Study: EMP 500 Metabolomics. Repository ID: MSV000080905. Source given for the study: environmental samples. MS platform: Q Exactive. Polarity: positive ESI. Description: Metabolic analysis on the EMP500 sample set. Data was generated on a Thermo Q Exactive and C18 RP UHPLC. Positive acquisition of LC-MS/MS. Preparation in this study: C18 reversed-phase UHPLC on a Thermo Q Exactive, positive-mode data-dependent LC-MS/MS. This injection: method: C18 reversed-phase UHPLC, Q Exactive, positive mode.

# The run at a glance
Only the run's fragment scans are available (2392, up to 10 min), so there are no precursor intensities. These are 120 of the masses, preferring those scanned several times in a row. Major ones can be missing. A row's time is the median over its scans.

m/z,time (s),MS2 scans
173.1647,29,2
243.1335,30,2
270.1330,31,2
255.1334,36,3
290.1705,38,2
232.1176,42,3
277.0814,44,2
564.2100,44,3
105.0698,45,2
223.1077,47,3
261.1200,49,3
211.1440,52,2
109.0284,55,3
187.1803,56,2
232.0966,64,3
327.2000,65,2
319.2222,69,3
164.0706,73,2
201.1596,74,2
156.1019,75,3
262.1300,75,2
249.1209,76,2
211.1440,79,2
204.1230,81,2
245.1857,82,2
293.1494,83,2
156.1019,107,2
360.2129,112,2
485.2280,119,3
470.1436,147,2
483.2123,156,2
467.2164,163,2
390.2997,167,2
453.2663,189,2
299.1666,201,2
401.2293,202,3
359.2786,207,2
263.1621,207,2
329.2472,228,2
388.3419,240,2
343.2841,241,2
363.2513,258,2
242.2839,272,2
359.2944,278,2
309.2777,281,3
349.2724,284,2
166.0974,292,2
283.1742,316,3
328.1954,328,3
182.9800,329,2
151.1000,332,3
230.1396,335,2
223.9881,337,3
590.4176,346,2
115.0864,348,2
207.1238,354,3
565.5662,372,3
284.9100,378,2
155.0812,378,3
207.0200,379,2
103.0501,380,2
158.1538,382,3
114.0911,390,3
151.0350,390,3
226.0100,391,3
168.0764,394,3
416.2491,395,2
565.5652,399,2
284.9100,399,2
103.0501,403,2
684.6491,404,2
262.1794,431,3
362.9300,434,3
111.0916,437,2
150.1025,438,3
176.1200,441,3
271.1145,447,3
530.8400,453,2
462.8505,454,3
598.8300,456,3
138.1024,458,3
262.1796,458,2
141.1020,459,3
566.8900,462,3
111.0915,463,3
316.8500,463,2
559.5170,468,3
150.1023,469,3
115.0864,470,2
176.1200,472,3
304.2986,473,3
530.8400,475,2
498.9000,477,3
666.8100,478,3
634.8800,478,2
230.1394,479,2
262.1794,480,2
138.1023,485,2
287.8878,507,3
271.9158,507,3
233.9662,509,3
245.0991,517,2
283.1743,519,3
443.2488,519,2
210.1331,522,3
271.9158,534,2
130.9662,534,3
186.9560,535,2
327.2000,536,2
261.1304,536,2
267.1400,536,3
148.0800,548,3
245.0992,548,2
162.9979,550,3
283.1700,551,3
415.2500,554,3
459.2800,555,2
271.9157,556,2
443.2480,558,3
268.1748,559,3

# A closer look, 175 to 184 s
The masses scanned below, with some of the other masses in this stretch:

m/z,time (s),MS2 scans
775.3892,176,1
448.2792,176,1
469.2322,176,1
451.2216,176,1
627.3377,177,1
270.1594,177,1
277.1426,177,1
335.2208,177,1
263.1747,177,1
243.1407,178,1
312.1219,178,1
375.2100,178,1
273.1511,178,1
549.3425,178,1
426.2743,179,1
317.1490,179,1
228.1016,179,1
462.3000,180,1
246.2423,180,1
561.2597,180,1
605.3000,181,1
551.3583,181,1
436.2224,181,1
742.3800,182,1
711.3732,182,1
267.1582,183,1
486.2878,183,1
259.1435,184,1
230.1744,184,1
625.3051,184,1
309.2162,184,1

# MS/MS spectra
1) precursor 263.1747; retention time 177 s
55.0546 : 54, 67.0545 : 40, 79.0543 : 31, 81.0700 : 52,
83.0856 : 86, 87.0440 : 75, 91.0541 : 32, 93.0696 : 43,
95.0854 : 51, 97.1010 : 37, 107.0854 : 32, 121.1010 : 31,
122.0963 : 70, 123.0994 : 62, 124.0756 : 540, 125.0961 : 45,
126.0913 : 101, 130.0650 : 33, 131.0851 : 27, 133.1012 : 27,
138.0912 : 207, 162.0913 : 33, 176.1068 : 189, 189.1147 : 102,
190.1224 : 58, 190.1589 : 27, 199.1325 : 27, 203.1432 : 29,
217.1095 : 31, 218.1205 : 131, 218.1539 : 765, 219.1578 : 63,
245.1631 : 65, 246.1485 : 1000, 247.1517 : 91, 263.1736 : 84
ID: Composition C15H23N2O2+; not identified further. (p = 1.00).
Annotated peaks:
- 55.0546 = C4H7+
- 67.0545 = C5H7+
- 81.0700 = C6H9+
- 83.0856 = C6H11+
- 87.0440 = C4H7O2+
- 93.0696 = C7H9+
- 95.0854 = C7H11+
- 122.0963 = C8H12N+
- 124.0756 = C7H10NO+
- 125.0961 = C8H13O+
- 126.0913 = C7H12NO+
- 138.0912 = C8H12NO+
- 176.1068 = C11H14NO+ (C4H9NO lost)
- 189.1147 = C12H15NO+•
- 190.1224 = C12H16NO+ (C3H7NO lost)
- 218.1539 = C14H20NO+ (CH3NO lost)
- 246.1485 = C15H20NO2+ (NH3 lost)
- 263.1736 = C15H23N2O2+ (precursor)

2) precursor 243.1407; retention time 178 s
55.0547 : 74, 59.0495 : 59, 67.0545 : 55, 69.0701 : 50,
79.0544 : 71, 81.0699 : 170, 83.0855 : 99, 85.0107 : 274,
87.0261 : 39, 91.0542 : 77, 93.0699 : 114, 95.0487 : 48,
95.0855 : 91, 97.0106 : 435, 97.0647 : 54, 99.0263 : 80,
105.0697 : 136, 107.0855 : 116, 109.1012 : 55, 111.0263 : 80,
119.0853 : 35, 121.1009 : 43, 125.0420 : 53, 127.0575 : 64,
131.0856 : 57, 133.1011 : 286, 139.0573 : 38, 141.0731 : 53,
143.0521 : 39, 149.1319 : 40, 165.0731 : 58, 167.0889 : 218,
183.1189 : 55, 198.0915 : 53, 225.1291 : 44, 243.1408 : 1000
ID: Ion formula probably C13H23O2S+. (p = 0.70).
Annotated peaks:
- 55.0547 = C4H7+
- 59.0495 = C3H7O+
- 67.0545 = C5H7+
- 69.0701 = C5H9+
- 79.0544 = C6H7+
- 81.0699 = C6H9+
- 83.0855 = C6H11+
- 85.0107 = C4H5S+
- 87.0261 = C4H7S+
- 91.0542 = C7H7+
- 93.0699 = C7H9+
- 95.0487 = C6H7O+
- 95.0855 = C7H11+
- 97.0106 = C5H5S+
- 97.0647 = C6H9O+
- 99.0263 = C5H7S+
- 105.0697 = C8H9+
- 107.0855 = C8H11+
- 109.1012 = C8H13+
- 111.0263 = C6H7S+
- 119.0853 = C9H11+
- 121.1009 = C9H13+
- 125.0420 = C7H9S+
- 127.0575 = C7H11S+
- 131.0856 = C10H11+
- 133.1011 = C10H13+
- 139.0573 = C8H11S+
- 141.0731 = C8H13S+
- 143.0521 = C7H11OS+
- 149.1319 = C11H17+ (C2H6O2S lost)
- 165.0731 = C10H13S+
- 167.0889 = C10H15S+ (C3H8O2 lost)
- 243.1408 = C13H23O2S+ (precursor)

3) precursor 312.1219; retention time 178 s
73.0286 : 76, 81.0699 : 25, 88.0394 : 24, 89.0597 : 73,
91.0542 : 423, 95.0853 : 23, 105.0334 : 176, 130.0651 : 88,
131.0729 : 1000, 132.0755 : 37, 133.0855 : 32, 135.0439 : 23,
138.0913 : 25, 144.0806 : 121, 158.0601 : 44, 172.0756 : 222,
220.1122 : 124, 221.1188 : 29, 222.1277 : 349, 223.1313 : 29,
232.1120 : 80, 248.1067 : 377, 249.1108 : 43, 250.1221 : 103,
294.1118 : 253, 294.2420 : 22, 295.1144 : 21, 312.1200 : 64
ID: Ion formula probably C18H18NO4+. (p = 0.90).
Annotated peaks:
- 73.0286 = C3H5O2+
- 91.0542 = C7H7+
- 105.0334 = C7H5O+
- 130.0651 = C9H8N+
- 131.0729 = C9H9N+•
- 144.0806 = C10H10N+
- 158.0601 = C10H8NO+
- 172.0756 = C11H10NO+
- 220.1122 = C16H14N+ (C2H4O4 lost)
- 222.1277 = C16H16N+ (C2H2O4 lost)
- 232.1120 = C17H14N+ (CH4O4 lost)
- 248.1067 = C17H14NO+ (CH2O2 + H2O lost)
- 250.1221 = C17H16NO+ (CH2O3 lost)
- 294.1118 = C18H16NO3+ (H2O lost)
- 312.1200 = C18H18NO4+ (precursor)

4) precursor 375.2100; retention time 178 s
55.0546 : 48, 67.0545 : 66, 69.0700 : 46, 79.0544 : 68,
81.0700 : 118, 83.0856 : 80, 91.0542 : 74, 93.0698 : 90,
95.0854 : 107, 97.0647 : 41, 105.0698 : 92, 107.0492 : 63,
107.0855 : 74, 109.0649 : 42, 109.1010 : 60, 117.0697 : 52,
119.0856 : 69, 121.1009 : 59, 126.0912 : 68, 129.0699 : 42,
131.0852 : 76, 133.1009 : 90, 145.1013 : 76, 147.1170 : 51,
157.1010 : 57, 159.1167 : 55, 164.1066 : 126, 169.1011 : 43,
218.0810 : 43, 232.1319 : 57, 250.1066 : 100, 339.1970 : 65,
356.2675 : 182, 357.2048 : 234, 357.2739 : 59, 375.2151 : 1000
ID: Small ions: 169.1011 C13H13+, 159.1167 C12H15+, 157.1010 C12H13+, 147.1170 C11H15+, 145.1013 C11H13+, 133.1009 C10H13+, 131.0852 C10H11+, 129.0699 C10H9+, 126.0912 C7H12NO+, 121.1009 C9H13+, 119.0856 C9H11+, 117.0697 C9H9+, 109.1010 C8H13+, 109.0649 C7H9O+, 107.0855 C8H11+, 107.0492 C7H7O+, 105.0698 C8H9+, 97.0647 C6H9O+, 95.0854 C7H11+, 93.0698 C7H9+, 91.0542 C7H7+, 83.0856 C6H11+, 81.0700 C6H9+, 79.0544 C6H7+, 69.0700 C5H9+, 67.0545 C5H7+, 55.0546 C4H7+.

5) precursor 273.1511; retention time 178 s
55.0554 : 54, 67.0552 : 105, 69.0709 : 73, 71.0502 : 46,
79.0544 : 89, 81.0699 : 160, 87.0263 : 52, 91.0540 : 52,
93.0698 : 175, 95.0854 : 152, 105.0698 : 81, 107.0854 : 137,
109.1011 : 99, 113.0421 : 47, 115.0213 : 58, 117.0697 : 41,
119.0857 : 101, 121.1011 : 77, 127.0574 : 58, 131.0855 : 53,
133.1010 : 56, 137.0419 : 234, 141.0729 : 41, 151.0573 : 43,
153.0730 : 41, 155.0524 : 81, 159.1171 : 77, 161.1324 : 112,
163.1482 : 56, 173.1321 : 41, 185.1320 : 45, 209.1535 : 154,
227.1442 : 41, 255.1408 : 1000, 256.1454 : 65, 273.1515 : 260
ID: Ion formula probably C14H25O3S+. (p = 0.70).
Annotated peaks:
- 79.0544 = C6H7+
- 81.0699 = C6H9+
- 87.0263 = C4H7S+
- 91.0540 = C7H7+
- 93.0698 = C7H9+
- 95.0854 = C7H11+
- 105.0698 = C8H9+
- 107.0854 = C8H11+
- 109.1011 = C8H13+
- 113.0421 = C6H9S+
- 115.0213 = C5H7OS+
- 117.0697 = C9H9+
- 119.0857 = C9H11+
- 121.1011 = C9H13+
- 127.0574 = C7H11S+
- 131.0855 = C10H11+
- 133.1010 = C10H13+
- 137.0419 = C8H9S+
- 141.0729 = C8H13S+
- 153.0730 = C9H13S+
- 155.0524 = C8H11OS+
- 159.1171 = C12H15+
- 161.1324 = C12H17+
- 163.1482 = C12H19+
- 173.1321 = C13H17+
- 185.1320 = C14H17+
- 209.1535 = C13H21O2+ (CH4OS lost)
- 255.1408 = C14H23O2S+ (H2O lost)
- 273.1515 = C14H25O3S+ (precursor)

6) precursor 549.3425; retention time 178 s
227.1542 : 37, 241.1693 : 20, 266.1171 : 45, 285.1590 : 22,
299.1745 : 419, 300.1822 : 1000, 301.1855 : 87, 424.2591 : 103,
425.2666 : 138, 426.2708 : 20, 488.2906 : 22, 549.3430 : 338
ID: Ion formula probably C32H45N4O4+. Another ion of the same compound would help confirm this. (p = 0.63).
Annotated peaks:
- 266.1171 = C17H16NO2+
- 299.1745 = C18H23N2O2+
- 300.1822 = C18H24N2O2+•
- 424.2591 = C25H34N3O3+
- 549.3430 = C32H45N4O4+ (precursor)

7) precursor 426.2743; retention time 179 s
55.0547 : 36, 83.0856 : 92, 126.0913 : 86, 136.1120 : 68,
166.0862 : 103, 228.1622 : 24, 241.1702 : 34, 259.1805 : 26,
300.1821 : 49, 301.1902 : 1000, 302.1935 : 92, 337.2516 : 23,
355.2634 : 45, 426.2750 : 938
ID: Ion formula probably C25H36N3O3+. (p = 0.69).
Annotated peaks:
- 83.0856 = C6H11+
- 126.0913 = C7H12NO+
- 136.1120 = C9H14N+
- 166.0862 = C9H12NO2+
- 301.1902 = C18H25N2O2+
- 355.2634 = C24H35O2+ (CHN3O lost)
- 426.2750 = C25H36N3O3+ (precursor)

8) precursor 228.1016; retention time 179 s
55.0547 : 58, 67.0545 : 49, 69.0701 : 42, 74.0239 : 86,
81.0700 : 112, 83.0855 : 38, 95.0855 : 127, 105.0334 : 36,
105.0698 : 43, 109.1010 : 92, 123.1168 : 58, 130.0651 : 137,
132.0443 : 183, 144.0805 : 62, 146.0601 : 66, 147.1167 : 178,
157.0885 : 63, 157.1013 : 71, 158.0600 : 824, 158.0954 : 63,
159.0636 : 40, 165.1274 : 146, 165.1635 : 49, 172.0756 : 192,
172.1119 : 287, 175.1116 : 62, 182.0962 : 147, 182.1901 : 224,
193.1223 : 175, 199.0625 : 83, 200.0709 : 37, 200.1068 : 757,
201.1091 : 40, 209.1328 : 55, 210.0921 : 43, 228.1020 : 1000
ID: Composition C14H14NO2+; not identified further. (p = 0.98).
Annotated peaks:
- 55.0547 = C4H7+
- 67.0545 = C5H7+
- 69.0701 = C5H9+
- 74.0239 = C2H4NO2+
- 81.0700 = C6H9+
- 105.0334 = C7H5O+
- 105.0698 = C8H9+
- 130.0651 = C9H8N+ (C5H6O2 lost)
- 132.0443 = C8H6NO+ (C6H8O lost)
- 144.0805 = C10H10N+ (C4H4O2 lost)
- 146.0601 = C9H8NO+ (C5H6O lost)
- 157.1013 = C12H13+ (C2HNO2 lost)
- 158.0600 = C10H8NO+ (C4H6O lost)
- 158.0954 = C11H12N+ (C3H2O2 lost)
- 172.0756 = C11H10NO+ (C3H4O lost)
- 172.1119 = C12H14N+ (C2O2 lost)
- 182.0962 = C13H12N+ (CH2O2 lost)
- 199.0625 = C12H9NO2+•
- 200.0709 = C12H10NO2+ (C2H4 lost)
- 200.1068 = C13H14NO+ (CO lost)
- 210.0921 = C14H12NO+ (H2O lost)
- 228.1020 = C14H14NO2+ (precursor)

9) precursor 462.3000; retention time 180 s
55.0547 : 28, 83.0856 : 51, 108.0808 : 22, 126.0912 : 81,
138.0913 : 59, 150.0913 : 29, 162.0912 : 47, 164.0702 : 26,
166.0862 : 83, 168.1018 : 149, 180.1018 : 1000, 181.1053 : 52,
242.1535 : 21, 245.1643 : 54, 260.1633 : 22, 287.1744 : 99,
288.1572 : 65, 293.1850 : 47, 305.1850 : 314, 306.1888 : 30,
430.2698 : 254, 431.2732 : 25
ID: Small ions: 138.0913 C8H12NO+, 126.0912 C7H12NO+, 83.0856 C6H11+.

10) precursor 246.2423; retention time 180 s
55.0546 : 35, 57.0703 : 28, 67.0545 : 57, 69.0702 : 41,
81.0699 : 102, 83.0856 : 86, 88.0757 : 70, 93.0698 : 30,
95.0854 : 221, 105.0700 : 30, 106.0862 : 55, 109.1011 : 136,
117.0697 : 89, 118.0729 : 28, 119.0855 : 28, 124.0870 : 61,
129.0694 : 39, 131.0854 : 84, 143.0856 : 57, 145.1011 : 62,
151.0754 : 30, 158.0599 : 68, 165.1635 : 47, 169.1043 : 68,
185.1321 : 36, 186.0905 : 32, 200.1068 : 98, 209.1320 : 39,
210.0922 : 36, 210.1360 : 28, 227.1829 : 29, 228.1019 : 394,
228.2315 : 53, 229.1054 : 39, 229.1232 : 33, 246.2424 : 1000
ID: Ion formula probably C14H32NO2+.

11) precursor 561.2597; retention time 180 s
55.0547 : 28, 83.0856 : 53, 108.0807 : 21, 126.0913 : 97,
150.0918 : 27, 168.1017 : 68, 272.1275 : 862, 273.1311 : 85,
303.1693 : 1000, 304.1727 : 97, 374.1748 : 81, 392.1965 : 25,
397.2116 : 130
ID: Small ions: 126.0913 C7H12NO+, 83.0856 C6H11+.

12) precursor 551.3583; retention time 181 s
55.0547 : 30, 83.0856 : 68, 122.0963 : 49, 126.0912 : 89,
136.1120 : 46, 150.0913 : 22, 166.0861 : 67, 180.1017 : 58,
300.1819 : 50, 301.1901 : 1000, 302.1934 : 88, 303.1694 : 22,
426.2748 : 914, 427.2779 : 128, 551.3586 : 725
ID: Ion formula probably C32H47N4O4+. (p = 0.50).
Annotated peaks:
- 83.0856 = C6H11+
- 122.0963 = C8H12N+
- 126.0912 = C7H12NO+
- 136.1120 = C9H14N+
- 166.0861 = C9H12NO2+
- 180.1017 = C10H14NO2+
- 301.1901 = C18H25N2O2+
- 426.2748 = C25H36N3O3+
- 551.3586 = C32H47N4O4+ (precursor)

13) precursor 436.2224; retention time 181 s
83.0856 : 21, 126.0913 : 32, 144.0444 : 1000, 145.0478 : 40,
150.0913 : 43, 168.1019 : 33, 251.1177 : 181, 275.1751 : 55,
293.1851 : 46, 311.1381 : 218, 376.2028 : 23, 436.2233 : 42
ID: Composition C25H30N3O4+; not identified further. (p = 0.94). Likely class: Indoles and derivatives.
Annotated peaks:
- 144.0444 = C9H6NO+
- 150.0913 = C9H12NO+
- 251.1177 = C16H15N2O+
- 275.1751 = C16H23N2O2+
- 293.1851 = C16H25N2O3+
- 311.1381 = C18H19N2O3+
- 436.2233 = C25H30N3O4+ (precursor)

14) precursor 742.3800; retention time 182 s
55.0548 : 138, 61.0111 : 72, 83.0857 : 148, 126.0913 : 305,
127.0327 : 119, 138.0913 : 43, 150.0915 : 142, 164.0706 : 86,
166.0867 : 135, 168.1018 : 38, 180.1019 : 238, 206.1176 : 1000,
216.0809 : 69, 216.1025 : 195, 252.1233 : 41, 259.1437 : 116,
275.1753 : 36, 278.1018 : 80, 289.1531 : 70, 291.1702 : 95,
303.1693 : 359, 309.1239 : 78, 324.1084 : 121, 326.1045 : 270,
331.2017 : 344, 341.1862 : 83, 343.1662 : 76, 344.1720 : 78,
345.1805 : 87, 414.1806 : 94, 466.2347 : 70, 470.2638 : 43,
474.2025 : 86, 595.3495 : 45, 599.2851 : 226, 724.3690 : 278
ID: Likely formula C41H51N5O8 ([M+H]+, ion C41H52N5O8+). (p = 0.77).
Annotated peaks:
- 55.0548 = C4H7+
- 83.0857 = C6H11+
- 126.0913 = C7H12NO+
- 138.0913 = C8H12NO+
- 150.0915 = C9H12NO+
- 164.0706 = C9H10NO2+
- 166.0867 = C9H12NO2+
- 180.1019 = C10H14NO2+
- 206.1176 = C12H16NO2+
- 216.0809 = C16H10N+
- 216.1025 = C13H14NO2+
- 259.1437 = C15H19N2O2+
- 278.1018 = C14H16NO5+
- 291.1702 = C16H23N2O3+
- 303.1693 = C17H23N2O3+
- 309.1239 = C18H17N2O3+
- 326.1045 = C19H12N5O+
- 331.2017 = C19H27N2O3+
- 341.1862 = C20H25N2O3+
- 343.1662 = C19H23N2O4+
- 345.1805 = C19H25N2O4+
- 414.1806 = C25H24N3O3+
- 466.2347 = C26H32N3O5+
- 470.2638 = C26H36N3O5+
- 474.2025 = C27H28N3O5+
- 595.3495 = C33H47N4O6+
- 599.2851 = C34H39N4O6+
- 724.3690 = C41H50N5O7+ (H2O lost)

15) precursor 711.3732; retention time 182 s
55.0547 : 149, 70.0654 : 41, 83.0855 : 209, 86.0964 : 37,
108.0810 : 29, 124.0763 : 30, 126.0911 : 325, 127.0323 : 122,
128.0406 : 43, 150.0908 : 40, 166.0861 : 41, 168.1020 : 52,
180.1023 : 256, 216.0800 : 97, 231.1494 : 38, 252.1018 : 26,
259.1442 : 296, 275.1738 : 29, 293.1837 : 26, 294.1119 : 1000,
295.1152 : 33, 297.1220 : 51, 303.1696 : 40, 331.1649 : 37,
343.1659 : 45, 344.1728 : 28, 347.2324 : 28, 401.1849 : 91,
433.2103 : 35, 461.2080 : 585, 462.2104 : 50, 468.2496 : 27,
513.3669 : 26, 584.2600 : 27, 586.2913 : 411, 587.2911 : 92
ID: Ion formula probably C32H59N2O13S+. Another ion of the same compound would help confirm this. (p = 0.51).
Annotated peaks:
- 55.0547 = C4H7+
- 70.0654 = C4H8N+
- 83.0855 = C6H11+
- 126.0911 = C7H12NO+
- 127.0323 = C5H7N2S+
- 166.0861 = C9H12NO2+
- 168.1020 = C9H14NO2+
- 180.1023 = C10H14NO2+
- 216.0800 = C16H10N+
- 259.1442 = C15H19N2O2+
- 294.1119 = C18H16NO3+
- 297.1220 = C17H17N2O3+
- 343.1659 = C19H23N2O4+
- 401.1849 = C16H33O9S+
- 586.2913 = C25H48NO12S+
- 587.2911 = C29H47O10S+

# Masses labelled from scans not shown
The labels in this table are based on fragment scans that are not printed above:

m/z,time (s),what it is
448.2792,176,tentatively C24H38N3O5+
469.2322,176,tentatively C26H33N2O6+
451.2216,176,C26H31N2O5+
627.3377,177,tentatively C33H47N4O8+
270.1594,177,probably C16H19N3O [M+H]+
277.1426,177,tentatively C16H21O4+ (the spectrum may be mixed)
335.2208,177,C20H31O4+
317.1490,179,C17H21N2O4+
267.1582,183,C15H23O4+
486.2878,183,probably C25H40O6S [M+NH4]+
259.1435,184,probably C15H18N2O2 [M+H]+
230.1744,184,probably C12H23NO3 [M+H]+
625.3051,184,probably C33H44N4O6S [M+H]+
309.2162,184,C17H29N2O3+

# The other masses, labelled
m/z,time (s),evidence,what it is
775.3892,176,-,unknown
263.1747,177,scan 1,C15H23N2O2+
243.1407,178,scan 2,tentatively C13H23O2S+
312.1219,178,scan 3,tentatively C18H18NO4+
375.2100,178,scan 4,unknown
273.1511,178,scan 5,tentatively C14H25O3S+
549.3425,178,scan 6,tentatively C32H45N4O4+
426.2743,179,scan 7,tentatively C25H36N3O3+
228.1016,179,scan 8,C14H14NO2+
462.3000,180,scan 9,unknown
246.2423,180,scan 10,tentatively C14H32NO2+
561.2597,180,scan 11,unknown
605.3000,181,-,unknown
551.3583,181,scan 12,tentatively C32H47N4O4+
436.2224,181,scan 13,C25H30N3O4+
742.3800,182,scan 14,probably C41H51N5O8 [M+H]+
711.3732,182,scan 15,tentatively C32H59N2O13S+